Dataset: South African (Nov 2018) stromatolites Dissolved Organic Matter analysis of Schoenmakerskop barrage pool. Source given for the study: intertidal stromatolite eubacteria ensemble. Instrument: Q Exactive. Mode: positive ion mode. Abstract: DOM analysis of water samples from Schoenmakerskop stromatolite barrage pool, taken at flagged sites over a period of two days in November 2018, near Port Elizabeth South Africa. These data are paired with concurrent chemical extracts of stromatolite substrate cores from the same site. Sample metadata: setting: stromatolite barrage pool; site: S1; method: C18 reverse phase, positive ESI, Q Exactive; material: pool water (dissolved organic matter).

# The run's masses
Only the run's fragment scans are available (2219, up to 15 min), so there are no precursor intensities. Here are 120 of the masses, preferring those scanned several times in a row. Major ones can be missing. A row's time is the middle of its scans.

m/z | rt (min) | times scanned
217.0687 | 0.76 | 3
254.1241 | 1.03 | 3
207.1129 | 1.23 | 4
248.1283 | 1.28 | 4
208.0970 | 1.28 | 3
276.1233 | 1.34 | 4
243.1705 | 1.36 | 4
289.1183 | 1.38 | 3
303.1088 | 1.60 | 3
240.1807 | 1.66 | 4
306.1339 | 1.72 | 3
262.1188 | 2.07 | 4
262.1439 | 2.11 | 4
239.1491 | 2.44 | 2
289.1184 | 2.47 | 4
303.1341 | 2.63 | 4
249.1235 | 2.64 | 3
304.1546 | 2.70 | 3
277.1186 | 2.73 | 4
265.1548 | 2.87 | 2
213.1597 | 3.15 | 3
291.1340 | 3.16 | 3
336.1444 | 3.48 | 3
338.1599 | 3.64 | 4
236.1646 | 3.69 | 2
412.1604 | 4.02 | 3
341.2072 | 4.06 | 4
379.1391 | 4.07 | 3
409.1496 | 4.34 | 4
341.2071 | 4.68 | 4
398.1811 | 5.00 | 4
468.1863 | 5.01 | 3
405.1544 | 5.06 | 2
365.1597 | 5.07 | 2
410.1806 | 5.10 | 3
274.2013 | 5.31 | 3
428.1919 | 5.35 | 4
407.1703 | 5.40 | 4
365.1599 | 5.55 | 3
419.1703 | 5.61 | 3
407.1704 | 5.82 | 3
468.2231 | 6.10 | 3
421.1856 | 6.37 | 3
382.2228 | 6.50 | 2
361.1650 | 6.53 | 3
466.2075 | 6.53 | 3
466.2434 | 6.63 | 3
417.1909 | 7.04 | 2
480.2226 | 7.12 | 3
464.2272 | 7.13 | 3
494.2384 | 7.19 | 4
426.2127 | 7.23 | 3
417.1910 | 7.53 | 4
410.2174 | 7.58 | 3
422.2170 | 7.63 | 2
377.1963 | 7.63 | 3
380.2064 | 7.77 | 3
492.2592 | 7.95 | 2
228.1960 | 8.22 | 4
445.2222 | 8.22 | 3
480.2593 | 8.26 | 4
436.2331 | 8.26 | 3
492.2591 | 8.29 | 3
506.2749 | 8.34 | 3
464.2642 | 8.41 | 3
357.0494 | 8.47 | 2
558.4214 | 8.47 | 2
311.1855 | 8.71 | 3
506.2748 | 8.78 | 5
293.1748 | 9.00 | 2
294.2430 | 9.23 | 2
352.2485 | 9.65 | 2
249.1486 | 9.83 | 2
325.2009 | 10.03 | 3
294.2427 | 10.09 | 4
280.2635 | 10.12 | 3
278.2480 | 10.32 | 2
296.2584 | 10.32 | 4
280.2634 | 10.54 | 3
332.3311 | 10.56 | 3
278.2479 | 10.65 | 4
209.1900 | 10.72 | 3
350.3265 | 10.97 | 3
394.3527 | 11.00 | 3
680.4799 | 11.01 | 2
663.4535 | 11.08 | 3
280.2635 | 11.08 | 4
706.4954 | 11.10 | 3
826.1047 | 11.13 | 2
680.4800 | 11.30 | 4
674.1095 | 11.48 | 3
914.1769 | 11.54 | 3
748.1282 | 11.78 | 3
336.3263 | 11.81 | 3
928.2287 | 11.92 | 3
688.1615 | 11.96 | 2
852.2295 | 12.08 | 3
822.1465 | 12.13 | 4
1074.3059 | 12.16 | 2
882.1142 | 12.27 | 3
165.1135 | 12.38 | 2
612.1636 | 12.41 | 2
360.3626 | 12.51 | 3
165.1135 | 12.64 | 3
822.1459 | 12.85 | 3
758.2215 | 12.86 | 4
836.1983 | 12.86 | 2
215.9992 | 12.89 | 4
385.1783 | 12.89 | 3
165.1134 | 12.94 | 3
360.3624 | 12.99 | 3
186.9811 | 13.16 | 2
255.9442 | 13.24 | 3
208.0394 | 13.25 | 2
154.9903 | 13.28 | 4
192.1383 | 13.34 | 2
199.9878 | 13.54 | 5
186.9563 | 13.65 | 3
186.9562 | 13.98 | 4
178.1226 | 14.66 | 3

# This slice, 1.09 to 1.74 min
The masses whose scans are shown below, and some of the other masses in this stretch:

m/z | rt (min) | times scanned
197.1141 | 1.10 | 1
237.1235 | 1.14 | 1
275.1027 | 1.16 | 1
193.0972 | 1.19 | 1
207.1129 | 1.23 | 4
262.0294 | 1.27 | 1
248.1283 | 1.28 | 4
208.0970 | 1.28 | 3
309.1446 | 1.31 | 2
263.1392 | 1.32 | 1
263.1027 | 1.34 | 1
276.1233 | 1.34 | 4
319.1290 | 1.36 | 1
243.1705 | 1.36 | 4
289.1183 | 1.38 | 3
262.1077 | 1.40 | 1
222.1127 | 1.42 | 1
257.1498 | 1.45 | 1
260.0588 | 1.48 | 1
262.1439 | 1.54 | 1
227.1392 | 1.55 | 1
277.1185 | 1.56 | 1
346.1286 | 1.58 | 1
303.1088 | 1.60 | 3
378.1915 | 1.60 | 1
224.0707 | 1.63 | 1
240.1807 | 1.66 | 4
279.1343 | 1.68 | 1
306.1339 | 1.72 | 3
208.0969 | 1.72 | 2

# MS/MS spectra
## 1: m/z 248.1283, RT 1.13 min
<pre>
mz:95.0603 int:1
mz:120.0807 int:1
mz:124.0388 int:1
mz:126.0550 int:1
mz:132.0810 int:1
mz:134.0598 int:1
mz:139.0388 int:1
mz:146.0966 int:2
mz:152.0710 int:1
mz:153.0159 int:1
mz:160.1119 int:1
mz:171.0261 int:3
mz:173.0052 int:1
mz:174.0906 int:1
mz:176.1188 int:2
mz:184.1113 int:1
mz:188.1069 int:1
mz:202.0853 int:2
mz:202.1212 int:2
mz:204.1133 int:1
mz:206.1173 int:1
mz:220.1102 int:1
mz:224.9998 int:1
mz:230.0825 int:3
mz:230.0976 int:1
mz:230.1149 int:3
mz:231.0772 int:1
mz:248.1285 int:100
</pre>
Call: Best ion formula, uncertain: C14H18NO3+.
Assigned peaks:
- 248.1285 C14H18NO3+ precursor
- 220.1102 C13H16O3+•
- 206.1173 C12H16NO2+ (loss of C2H2O)
- 202.0853 C12H12NO2+ (loss of C2H6O)
- 188.1069 C12H14NO+ (loss of C2H4O2)
- 184.1113 C13H14N+ (loss of CH2O2 + H2O)
- 176.1188 C12H16O+•
- 174.0906 C11H12NO+ (loss of C3H6O2)
- 160.1119 C11H14N+ (loss of C3H4O3)
- 152.0710 C8H10NO2+ (loss of C6H8O)
- 146.0966 C10H12N+
- 139.0388 C7H7O3+
- 134.0598 C8H8NO+
- 132.0810 C9H10N+
- 126.0550 C6H8NO2+
- 124.0388 C6H6NO2+
- 120.0807 C8H10N+

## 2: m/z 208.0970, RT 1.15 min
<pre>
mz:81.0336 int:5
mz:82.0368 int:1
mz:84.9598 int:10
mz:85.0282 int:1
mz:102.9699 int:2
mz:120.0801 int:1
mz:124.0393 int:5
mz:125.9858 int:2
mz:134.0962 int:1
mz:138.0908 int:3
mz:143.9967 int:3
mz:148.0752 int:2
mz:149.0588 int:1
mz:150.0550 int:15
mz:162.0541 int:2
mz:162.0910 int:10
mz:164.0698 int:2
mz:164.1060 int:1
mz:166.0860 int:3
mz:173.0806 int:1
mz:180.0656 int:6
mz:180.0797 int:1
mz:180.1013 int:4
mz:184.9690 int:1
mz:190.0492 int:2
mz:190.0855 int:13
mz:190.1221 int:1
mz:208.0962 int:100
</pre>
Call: The ion is C11H14NO3+.
Assigned peaks:
- 208.0962 C11H14NO3+ precursor
- 190.0855 C11H12NO2+ (loss of H2O)
- 180.1013 C10H14NO2+ (loss of CO)
- 180.0656 C9H10NO3+ (loss of C2H4)
- 166.0860 C9H12NO2+ (loss of C2H2O)
- 164.1060 C10H14NO+ (loss of CO2)
- 164.0698 C9H10NO2+ (loss of C2H4O)
- 162.0910 C10H12NO+ (loss of CH2O2)
- 162.0541 C9H8NO2+ (loss of C2H6O)
- 150.0550 C8H8NO2+ (loss of C3H6O)
- 149.0588 C9H9O2+ (loss of C2H5NO)
- 148.0752 C9H10NO+ (loss of C2H4O2)
- 138.0908 C8H12NO+ (loss of C3H2O2)
- 134.0962 C9H12N+ (loss of C2H2O3)
- 124.0393 C6H6NO2+ (loss of C5H8O)
- 120.0801 C8H10N+ (loss of C3H4O3)
- 85.0282 C4H5O2+
- 81.0336 C5H5O+

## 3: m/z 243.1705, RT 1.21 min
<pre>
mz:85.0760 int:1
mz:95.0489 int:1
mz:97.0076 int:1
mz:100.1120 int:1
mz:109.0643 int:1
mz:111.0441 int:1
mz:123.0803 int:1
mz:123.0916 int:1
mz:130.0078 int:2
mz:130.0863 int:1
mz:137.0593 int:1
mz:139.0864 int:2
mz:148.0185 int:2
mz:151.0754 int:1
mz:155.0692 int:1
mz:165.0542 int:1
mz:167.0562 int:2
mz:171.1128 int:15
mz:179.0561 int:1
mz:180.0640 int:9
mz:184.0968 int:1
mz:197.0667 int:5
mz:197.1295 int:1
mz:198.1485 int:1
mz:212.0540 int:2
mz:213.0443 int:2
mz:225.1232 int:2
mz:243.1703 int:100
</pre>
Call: The ion is C12H23N2O3+. A better scan would help confirm this.

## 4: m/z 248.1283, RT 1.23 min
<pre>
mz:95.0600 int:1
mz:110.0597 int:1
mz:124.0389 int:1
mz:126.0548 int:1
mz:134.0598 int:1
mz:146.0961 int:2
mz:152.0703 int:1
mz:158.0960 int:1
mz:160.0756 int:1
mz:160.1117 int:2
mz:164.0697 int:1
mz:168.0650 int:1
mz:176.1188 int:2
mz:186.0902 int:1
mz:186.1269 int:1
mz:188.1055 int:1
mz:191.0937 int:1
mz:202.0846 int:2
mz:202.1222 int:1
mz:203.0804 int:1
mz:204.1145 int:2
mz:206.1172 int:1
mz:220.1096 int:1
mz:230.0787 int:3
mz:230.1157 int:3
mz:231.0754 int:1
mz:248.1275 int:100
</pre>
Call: Best ion formula, uncertain: C14H18NO3+.
Assigned peaks:
- 248.1275 C14H18NO3+ precursor
- 220.1096 C13H16O3+•
- 206.1172 C12H16NO2+ (loss of C2H2O)
- 204.1145 C13H16O2+•
- 202.1222 C13H16NO+ (loss of CH2O2)
- 191.0937 C11H13NO2+•
- 186.1269 C13H16N+ (loss of CH2O3)
- 176.1188 C12H16O+•
- 168.0650 C8H10NO3+ (loss of C6H8)
- 164.0697 C9H10NO2+ (loss of C5H8O)
- 160.1117 C11H14N+ (loss of C3H4O3)
- 160.0756 C10H10NO+ (loss of C4H8O2)
- 158.0960 C11H12N+ (loss of C3H6O3)
- 152.0703 C8H10NO2+ (loss of C6H8O)
- 146.0961 C10H12N+
- 134.0598 C8H8NO+
- 126.0548 C6H8NO2+
- 124.0389 C6H6NO2+
- 110.0597 C6H8NO+

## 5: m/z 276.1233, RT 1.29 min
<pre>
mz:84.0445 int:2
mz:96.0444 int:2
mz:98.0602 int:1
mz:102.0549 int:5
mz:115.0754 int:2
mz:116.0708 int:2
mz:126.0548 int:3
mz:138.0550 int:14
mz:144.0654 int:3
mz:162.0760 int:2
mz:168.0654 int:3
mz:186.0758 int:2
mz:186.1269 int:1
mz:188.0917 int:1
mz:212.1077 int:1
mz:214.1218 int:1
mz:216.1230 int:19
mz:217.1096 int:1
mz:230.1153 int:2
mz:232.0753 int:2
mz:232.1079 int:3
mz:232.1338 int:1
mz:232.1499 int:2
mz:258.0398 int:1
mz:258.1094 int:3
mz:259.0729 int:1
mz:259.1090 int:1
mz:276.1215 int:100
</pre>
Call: The ion is C15H18NO4+.
Assigned peaks:
- 276.1215 C15H18NO4+ precursor
- 232.1338 C14H18NO2+ (loss of CO2)
- 214.1218 C14H16NO+ (loss of CH2O3)
- 212.1077 C14H14NO+ (loss of CH2O2 + H2O)
- 188.0917 C8H14NO4+ (loss of C7H4)
- 186.1269 C13H16N+ (loss of C2H2O4)
- 186.0758 C8H12NO4+ (loss of C7H6)
- 168.0654 C8H10NO3+
- 162.0760 C6H12NO4+
- 144.0654 C6H10NO3+
- 138.0550 C7H8NO2+
- 126.0548 C6H8NO2+
- 116.0708 C5H10NO2+
- 115.0754 C6H11O2+
- 102.0549 C4H8NO2+
- 98.0602 C5H8NO+
- 96.0444 C5H6NO+
- 84.0445 C4H6NO+

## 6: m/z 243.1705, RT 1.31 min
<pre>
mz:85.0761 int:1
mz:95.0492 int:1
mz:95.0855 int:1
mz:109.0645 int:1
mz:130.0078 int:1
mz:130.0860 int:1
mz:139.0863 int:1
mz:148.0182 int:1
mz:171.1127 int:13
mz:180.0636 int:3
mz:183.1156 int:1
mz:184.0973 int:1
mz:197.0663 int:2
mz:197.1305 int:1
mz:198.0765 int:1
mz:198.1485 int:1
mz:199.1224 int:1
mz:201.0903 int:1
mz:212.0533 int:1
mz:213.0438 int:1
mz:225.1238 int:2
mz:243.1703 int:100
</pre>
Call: The ion is C12H23N2O3+. A better scan would help confirm this.
Assigned peaks:
- 243.1703 C12H23N2O3+ precursor
- 198.1485 C11H20NO2+ (loss of CH3NO)
- 184.0973 C9H14NO3+ (loss of C3H9N)
- 171.1127 C8H15N2O2+ (loss of C4H8O)
- 139.0863 C7H11N2O+
- 130.0860 C6H12NO2+
- 109.0645 C7H9O+
- 95.0492 C6H7O+
- 85.0761 C4H9N2+

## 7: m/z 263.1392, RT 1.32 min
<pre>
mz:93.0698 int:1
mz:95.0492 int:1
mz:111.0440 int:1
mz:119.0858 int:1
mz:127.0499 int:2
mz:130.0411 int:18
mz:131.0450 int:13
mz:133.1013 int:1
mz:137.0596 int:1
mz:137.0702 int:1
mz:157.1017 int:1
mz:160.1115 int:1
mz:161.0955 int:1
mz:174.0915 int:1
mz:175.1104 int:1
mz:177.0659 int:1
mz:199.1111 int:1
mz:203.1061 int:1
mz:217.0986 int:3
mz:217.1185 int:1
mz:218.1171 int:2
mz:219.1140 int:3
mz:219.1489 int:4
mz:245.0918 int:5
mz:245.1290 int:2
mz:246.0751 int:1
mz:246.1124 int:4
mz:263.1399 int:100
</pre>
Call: The ion is C14H19N2O3+.
Assigned peaks:
- 263.1399 C14H19N2O3+ precursor
- 246.1124 C14H16NO3+ (loss of NH3)
- 245.1290 C14H17N2O2+ (loss of H2O)
- 219.1489 C13H19N2O+ (loss of CO2)
- 218.1171 C13H16NO2+ (loss of CH3NO)
- 203.1061 C13H15O2+ (loss of CH4N2O)
- 177.0659 C9H9N2O2+ (loss of C5H10O)
- 174.0915 C11H12NO+ (loss of C3H7NO2)
- 161.0955 C11H13O+
- 160.1115 C11H14N+
- 157.1017 C12H13+
- 137.0702 C7H9N2O+
- 137.0596 C8H9O2+
- 133.1013 C10H13+
- 131.0450 C4H7N2O3+
- 130.0411 C9H6O+•
- 127.0499 C5H7N2O2+
- 119.0858 C9H11+
- 111.0440 C6H7O2+
- 95.0492 C6H7O+
- 93.0698 C7H9+

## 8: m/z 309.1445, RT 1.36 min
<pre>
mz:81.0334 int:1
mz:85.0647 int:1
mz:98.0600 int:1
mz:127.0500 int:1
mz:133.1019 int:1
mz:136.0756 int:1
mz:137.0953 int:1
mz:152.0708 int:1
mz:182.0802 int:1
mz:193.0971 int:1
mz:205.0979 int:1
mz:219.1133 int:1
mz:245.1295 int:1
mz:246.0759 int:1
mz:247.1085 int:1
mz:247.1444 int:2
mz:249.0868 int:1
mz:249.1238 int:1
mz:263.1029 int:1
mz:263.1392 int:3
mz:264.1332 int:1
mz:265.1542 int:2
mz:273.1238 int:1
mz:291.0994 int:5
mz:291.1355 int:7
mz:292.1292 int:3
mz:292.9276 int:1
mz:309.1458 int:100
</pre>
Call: Best ion formula, uncertain: C15H21N2O5+.
Assigned peaks:
- 309.1458 C15H21N2O5+ precursor
- 273.1238 C15H17N2O3+ (loss of 2 H2O)
- 265.1542 C14H21N2O3+ (loss of CO2)
- 263.1392 C14H19N2O3+ (loss of CH2O2)
- 263.1029 C13H15N2O4+ (loss of C2H6O)
- 249.1238 C13H17N2O3+ (loss of C2H4O2)
- 249.0868 C12H13N2O4+ (loss of C3H8O)
- 247.1444 C14H19N2O2+ (loss of CH2O3)
- 247.1085 C13H15N2O3+ (loss of C2H6O2)
- 246.0759 C13H12NO4+
- 219.1133 C12H15N2O2+ (loss of C3H6O3)
- 205.0979 C11H13N2O2+
- 193.0971 C10H13N2O2+
- 182.0802 C9H12NO3+
- 152.0708 C8H10NO2+
- 137.0953 C9H13O+
- 136.0756 C8H10NO+
- 133.1019 C10H13+
- 127.0500 C5H7N2O2+
- 98.0600 C5H8NO+
- 85.0647 C5H9O+
- 81.0334 C5H5O+

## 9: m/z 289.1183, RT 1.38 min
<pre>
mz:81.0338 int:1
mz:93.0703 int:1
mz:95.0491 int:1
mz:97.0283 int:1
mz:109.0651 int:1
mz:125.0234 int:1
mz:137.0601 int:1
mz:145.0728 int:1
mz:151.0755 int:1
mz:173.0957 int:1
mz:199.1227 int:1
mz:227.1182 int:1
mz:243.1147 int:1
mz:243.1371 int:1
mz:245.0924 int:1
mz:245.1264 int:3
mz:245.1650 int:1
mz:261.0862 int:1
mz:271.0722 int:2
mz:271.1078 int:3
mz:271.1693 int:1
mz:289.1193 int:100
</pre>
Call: C15H17N2O4+; most likely C15H16N2O4 as [M+H]+. No structure assigned. A better scan would help confirm this.
Possible structures for C15H16N2O4 [M+H]+ (probability):
- Apaziquone, Cn1c(C=CCO)c(CO)c2c1C(=O)C=C(N1CC1)C2=O (0.33)
- C=C1C2=C(C(=O)C(C)=C(OC)C2=O)N2CC3C(N3C)C12O (0.03)
- something else (0.64)
Assigned peaks:
- 289.1193 C15H17N2O4+ precursor
- 271.1078 C15H15N2O3+ (loss of H2O)
- 261.0862 C13H13N2O4+ (loss of C2H4)
- 245.0924 C13H13N2O3+ (loss of C2H4O)
- 227.1182 C14H15N2O+ (loss of CH2O3)
- 199.1227 C13H15N2+ (loss of C2H2O4)
- 173.0957 C12H13O+
- 151.0755 C9H11O2+
- 137.0601 C8H9O2+
- 125.0234 C6H5O3+
- 109.0651 C7H9O+
- 97.0283 C5H5O2+
- 95.0491 C6H7O+
- 93.0703 C7H9+
- 81.0338 C5H5O+

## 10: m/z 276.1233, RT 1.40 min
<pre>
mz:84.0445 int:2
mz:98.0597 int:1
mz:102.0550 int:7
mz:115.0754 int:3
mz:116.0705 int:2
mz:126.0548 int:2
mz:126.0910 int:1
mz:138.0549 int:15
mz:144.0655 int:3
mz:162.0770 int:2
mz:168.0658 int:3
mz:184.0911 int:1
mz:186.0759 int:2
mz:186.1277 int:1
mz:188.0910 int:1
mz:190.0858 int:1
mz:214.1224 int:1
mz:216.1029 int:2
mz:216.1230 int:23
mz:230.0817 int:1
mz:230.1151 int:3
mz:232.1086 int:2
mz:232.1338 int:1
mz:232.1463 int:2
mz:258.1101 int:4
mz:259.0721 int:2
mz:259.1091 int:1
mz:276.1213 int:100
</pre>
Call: The ion is C15H18NO4+.
Assigned peaks:
- 276.1213 C15H18NO4+ precursor
- 232.1338 C14H18NO2+ (loss of CO2)
- 230.0817 C13H12NO3+ (loss of C2H6O)
- 214.1224 C14H16NO+ (loss of CH2O3)
- 190.0858 C11H12NO2+ (loss of C4H6O2)
- 188.0910 C8H14NO4+ (loss of C7H4)
- 186.1277 C13H16N+ (loss of C2H2O4)
- 186.0759 C8H12NO4+ (loss of C7H6)
- 168.0658 C8H10NO3+
- 162.0770 C6H12NO4+
- 144.0655 C6H10NO3+
- 138.0549 C7H8NO2+
- 126.0910 C7H12NO+
- 126.0548 C6H8NO2+
- 116.0705 C5H10NO2+
- 115.0754 C6H11O2+
- 102.0550 C4H8NO2+
- 98.0597 C5H8NO+
- 84.0445 C4H6NO+

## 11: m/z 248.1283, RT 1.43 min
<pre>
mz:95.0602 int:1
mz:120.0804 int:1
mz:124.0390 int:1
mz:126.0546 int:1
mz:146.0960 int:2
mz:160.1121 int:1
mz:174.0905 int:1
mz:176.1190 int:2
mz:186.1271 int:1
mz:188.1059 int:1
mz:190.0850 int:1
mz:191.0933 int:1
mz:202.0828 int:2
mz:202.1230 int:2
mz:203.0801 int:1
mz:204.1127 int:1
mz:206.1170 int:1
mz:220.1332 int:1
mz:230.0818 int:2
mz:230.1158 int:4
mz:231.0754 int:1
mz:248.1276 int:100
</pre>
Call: Best ion formula, uncertain: C14H18NO3+.
Assigned peaks:
- 248.1276 C14H18NO3+ precursor
- 220.1332 C13H18NO2+ (loss of CO)
- 206.1170 C12H16NO2+ (loss of C2H2O)
- 202.1230 C13H16NO+ (loss of CH2O2)
- 191.0933 C11H13NO2+•
- 188.1059 C12H14NO+ (loss of C2H4O2)
- 186.1271 C13H16N+ (loss of CH2O3)
- 176.1190 C12H16O+•
- 174.0905 C11H12NO+ (loss of C3H6O2)
- 160.1121 C11H14N+ (loss of C3H4O3)
- 146.0960 C10H12N+
- 126.0546 C6H8NO2+
- 124.0390 C6H6NO2+
- 120.0804 C8H10N+

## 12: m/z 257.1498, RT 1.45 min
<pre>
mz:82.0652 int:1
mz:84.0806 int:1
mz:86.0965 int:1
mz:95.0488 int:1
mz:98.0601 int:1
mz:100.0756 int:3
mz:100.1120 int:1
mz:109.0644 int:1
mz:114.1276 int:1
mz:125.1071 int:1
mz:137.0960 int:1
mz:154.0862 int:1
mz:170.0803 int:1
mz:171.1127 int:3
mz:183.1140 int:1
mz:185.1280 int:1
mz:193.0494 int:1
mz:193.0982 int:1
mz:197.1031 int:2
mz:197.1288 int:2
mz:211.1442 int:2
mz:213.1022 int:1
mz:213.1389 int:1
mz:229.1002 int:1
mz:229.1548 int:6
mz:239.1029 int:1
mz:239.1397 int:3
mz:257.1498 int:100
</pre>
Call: The ion is C12H21N2O4+.
Assigned peaks:
- 257.1498 C12H21N2O4+ precursor
- 239.1397 C12H19N2O3+ (loss of H2O)
- 229.1548 C11H21N2O3+ (loss of CO)
- 211.1442 C11H19N2O2+ (loss of CH2O2)
- 197.1288 C10H17N2O2+ (loss of C2H4O2)
- 185.1280 C9H17N2O2+ (loss of C3H4O2)
- 171.1127 C8H15N2O2+ (loss of C4H6O2)
- 170.0803 C8H12NO3+ (loss of C4H9NO)
- 154.0862 C8H12NO2+
- 137.0960 C9H13O+
- 125.1071 C7H13N2+
- 114.1276 C7H16N+
- 109.0644 C7H9O+
- 100.1120 C6H14N+
- 100.0756 C5H10NO+
- 98.0601 C5H8NO+
- 95.0488 C6H7O+
- 86.0965 C5H12N+
- 84.0806 C5H10N+
- 82.0652 C5H8N+

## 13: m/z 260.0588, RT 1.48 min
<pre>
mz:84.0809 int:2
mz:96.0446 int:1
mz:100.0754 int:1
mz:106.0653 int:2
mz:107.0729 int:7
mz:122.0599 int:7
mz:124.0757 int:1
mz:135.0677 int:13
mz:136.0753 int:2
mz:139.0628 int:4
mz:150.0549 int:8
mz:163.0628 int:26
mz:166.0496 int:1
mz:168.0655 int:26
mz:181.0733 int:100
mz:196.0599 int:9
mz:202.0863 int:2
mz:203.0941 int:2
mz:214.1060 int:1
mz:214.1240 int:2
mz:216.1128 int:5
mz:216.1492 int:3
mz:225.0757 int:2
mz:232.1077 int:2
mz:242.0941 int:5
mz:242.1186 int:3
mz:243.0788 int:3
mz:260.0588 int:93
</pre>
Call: Formula only (level 4): C10H13NO5S, [M+H]+.
Assigned peaks:
- 260.0588 C10H14NO5S+ precursor
- 196.0599 C9H10NO4+ (loss of CH4OS)
- 181.0733 C9H11NO3+•
- 168.0655 C8H10NO3+ (loss of C2H4O2S)
- 163.0628 C9H9NO2+•
- 150.0549 C8H8NO2+
- 135.0677 C8H9NO+•
- 122.0599 C7H8NO+

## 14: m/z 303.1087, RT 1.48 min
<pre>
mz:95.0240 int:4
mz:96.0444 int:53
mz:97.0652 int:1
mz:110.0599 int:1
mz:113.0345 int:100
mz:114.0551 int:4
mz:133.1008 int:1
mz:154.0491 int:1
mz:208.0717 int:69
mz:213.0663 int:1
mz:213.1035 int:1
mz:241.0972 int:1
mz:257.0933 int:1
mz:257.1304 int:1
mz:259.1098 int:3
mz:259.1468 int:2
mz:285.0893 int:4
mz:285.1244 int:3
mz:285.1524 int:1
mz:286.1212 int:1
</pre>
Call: Tentative formulas, best first: C14H15N4O4+, score 0.71. Top candidate: [M+H]+ of C14H14N4O4. Assuming C14H15N4O4+: fragment formulas: 208.0717 C9H10N3O3+, 114.0551 C5H8NO2+, 113.0345 C4H5N2O2+, 96.0444 C5H6NO+.

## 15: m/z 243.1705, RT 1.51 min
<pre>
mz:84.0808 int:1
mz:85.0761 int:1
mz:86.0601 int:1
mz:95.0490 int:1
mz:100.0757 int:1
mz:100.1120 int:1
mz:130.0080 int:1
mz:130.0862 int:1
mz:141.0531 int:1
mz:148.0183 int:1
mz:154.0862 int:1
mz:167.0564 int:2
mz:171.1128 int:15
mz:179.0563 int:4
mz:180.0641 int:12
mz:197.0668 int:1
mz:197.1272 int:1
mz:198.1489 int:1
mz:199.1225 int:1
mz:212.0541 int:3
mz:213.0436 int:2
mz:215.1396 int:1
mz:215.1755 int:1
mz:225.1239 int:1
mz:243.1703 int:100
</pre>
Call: The ion is C12H23N2O3+. A better scan would help confirm this.

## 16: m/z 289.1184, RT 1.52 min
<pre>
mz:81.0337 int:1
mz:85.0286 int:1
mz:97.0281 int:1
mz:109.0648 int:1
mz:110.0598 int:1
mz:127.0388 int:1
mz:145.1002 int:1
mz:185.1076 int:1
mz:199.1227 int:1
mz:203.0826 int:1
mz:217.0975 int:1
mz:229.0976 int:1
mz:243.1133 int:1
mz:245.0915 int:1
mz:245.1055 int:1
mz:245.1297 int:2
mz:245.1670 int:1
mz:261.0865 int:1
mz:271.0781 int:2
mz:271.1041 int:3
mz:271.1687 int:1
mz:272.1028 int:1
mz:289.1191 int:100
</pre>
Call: C15H17N2O4+; most likely C15H16N2O4 as [M+H]+. No structure assigned. A better scan would help confirm this.
Possible structures for C15H16N2O4 [M+H]+ (probability):
- Apaziquone, Cn1c(C=CCO)c(CO)c2c1C(=O)C=C(N1CC1)C2=O (0.20)
- something else (0.80)
Assigned peaks:
- 289.1191 C15H17N2O4+ precursor
- 261.0865 C13H13N2O4+ (loss of C2H4)
- 245.1055 C14H15NO3+•
- 245.0915 C13H13N2O3+ (loss of C2H4O)
- 243.1133 C14H15N2O2+ (loss of CH2O2)
- 229.0976 C13H13N2O2+ (loss of C2H4O2)
- 217.0975 C12H13N2O2+ (loss of C3H4O2)
- 199.1227 C13H15N2+ (loss of C2H2O4)
- 185.1076 C12H13N2+
- 145.1002 C11H13+
- 127.0388 C6H7O3+
- 110.0598 C6H8NO+
- 109.0648 C7H9O+
- 97.0281 C5H5O2+
- 85.0286 C4H5O2+
- 81.0337 C5H5O+

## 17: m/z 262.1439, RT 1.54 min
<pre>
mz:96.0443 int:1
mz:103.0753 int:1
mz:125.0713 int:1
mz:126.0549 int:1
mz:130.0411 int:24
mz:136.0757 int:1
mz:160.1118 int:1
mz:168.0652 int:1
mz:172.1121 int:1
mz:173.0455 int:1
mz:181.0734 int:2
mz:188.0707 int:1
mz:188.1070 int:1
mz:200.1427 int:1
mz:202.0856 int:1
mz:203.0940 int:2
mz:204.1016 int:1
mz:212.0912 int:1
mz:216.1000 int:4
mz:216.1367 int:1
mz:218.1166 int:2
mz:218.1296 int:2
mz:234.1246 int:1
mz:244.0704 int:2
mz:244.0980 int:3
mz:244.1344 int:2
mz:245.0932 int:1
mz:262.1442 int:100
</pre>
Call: The ion is C15H20NO3+.
Assigned peaks:
- 262.1442 C15H20NO3+ precursor
- 218.1166 C13H16NO2+ (loss of C2H4O)
- 200.1427 C14H18N+ (loss of CH2O3)
- 188.0707 C11H10NO2+ (loss of C4H10O)
- 172.1121 C12H14N+ (loss of C3H6O3)
- 136.0757 C8H10NO+
- 130.0411 C9H6O+•

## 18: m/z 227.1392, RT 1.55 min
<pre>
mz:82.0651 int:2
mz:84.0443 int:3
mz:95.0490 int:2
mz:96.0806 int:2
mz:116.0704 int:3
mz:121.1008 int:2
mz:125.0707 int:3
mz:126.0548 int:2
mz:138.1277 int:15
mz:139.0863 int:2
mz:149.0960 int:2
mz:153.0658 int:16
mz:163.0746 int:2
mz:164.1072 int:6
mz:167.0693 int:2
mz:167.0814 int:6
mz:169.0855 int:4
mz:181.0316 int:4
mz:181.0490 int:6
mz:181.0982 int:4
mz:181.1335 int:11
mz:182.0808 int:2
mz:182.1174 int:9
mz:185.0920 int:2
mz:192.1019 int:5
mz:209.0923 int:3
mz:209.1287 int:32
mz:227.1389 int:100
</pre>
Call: C11H19N2O3+; most likely C11H18N2O3 as [M+H]+. No structure assigned.
Assigned peaks:
- 227.1389 C11H19N2O3+ precursor
- 209.1287 C11H17N2O2+ (loss of H2O)
- 192.1019 C11H14NO2+ (loss of H2O + NH3)
- 185.0920 C8H13N2O3+ (loss of C3H6)
- 182.1174 C10H16NO2+ (loss of CH3NO)
- 182.0808 C9H12NO3+ (loss of C2H7N)
- 181.1335 C10H17N2O+ (loss of CH2O2)
- 169.0855 C9H13O3+ (loss of C2H6N2)
- 167.0814 C8H11N2O2+ (loss of C3H8O)
- 167.0693 C9H11O3+ (loss of C2H8N2)
- 164.1072 C10H14NO+ (loss of CH5NO2)
- 163.0746 C10H11O2+
- 153.0658 C7H9N2O2+ (loss of C4H10O)
- 149.0960 C10H13O+ (loss of CH6N2O2)
- 139.0863 C7H11N2O+ (loss of C4H8O2)
- 138.1277 C9H16N+ (loss of C2H3NO3)
- 126.0548 C6H8NO2+
- 125.0707 C6H9N2O+
- 121.1008 C9H13+
- 116.0704 C5H10NO2+
- 96.0806 C6H10N+
- 95.0490 C6H7O+
- 84.0443 C4H6NO+
- 82.0651 C5H8N+

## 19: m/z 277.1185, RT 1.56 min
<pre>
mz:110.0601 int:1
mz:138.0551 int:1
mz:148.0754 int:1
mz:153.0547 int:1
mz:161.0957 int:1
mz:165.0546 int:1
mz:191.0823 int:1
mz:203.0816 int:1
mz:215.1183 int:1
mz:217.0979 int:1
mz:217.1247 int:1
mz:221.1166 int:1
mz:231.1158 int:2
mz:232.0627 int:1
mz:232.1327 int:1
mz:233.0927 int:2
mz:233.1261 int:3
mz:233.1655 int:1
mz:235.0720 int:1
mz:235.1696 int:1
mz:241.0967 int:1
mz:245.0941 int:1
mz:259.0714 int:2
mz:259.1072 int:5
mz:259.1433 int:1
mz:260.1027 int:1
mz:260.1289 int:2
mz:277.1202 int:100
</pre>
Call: Losses from the precursor: H2O to 259.1072, C3H6 to 235.0720, C2H4O2 to 217.0979, C5H7NO3 to 148.0754. Fragments with one fitting formula: 161.0957 C11H13O+, 153.0547 C8H9O3+, 148.0754 C9H10NO+, 138.0551 C7H8NO2+, 110.0601 C6H8NO+.

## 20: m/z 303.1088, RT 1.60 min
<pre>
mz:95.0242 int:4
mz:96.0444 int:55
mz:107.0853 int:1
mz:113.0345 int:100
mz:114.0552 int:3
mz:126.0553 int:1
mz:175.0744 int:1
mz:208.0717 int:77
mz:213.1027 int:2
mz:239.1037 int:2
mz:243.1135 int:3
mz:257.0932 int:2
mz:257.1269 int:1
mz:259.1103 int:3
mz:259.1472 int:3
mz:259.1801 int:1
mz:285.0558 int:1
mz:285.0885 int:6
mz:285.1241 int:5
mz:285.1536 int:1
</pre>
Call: Tentative formulas, best first: C14H15N4O4+, score 0.87. Top candidate: [M+H]+ of C14H14N4O4. Assuming C14H15N4O4+: fragments: 208.0717 C9H10N3O3+, 113.0345 C4H5N2O2+, 96.0444 C5H6NO+.

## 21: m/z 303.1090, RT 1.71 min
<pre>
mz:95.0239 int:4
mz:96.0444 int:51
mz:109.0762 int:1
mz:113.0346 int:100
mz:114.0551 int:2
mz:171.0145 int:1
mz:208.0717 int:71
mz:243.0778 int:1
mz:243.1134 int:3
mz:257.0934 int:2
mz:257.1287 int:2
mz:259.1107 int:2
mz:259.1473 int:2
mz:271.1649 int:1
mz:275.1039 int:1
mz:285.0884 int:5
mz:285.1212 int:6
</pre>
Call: Tentative formulas, best first: C14H15N4O4+, score 0.90. Top candidate: [M+H]+ of C14H14N4O4. Assuming C14H15N4O4+: fragments: 208.0717 C9H10N3O3+, 113.0346 C4H5N2O2+, 96.0444 C5H6NO+, 95.0239 C4H3N2O+.

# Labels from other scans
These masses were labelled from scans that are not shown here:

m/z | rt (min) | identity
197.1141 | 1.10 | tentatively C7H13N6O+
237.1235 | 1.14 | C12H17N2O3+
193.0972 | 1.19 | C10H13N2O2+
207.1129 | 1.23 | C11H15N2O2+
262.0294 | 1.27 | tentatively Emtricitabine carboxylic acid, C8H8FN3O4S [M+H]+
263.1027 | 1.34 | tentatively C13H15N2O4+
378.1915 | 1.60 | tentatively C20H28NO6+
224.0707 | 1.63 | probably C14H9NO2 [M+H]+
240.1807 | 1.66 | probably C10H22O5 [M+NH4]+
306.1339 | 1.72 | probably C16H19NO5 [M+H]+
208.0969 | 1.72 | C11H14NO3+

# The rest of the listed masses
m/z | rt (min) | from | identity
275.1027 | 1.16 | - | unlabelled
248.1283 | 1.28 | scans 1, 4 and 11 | tentatively C14H18NO3+
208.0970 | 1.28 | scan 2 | C11H14NO3+
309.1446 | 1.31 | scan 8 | tentatively C15H21N2O5+
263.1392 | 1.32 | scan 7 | C14H19N2O3+
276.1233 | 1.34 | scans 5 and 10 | C15H18NO4+
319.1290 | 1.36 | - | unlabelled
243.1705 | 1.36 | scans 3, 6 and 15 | probably C12H23N2O3+
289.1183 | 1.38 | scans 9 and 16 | probably C15H16N2O4 [M+H]+
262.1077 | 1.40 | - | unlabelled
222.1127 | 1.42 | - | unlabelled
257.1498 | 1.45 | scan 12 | C12H21N2O4+
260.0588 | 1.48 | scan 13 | probably C10H13NO5S [M+H]+
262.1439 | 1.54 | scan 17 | C15H20NO3+
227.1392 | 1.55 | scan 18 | probably C11H18N2O3 [M+H]+
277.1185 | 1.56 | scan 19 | unlabelled
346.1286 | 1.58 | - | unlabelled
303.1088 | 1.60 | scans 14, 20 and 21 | unlabelled
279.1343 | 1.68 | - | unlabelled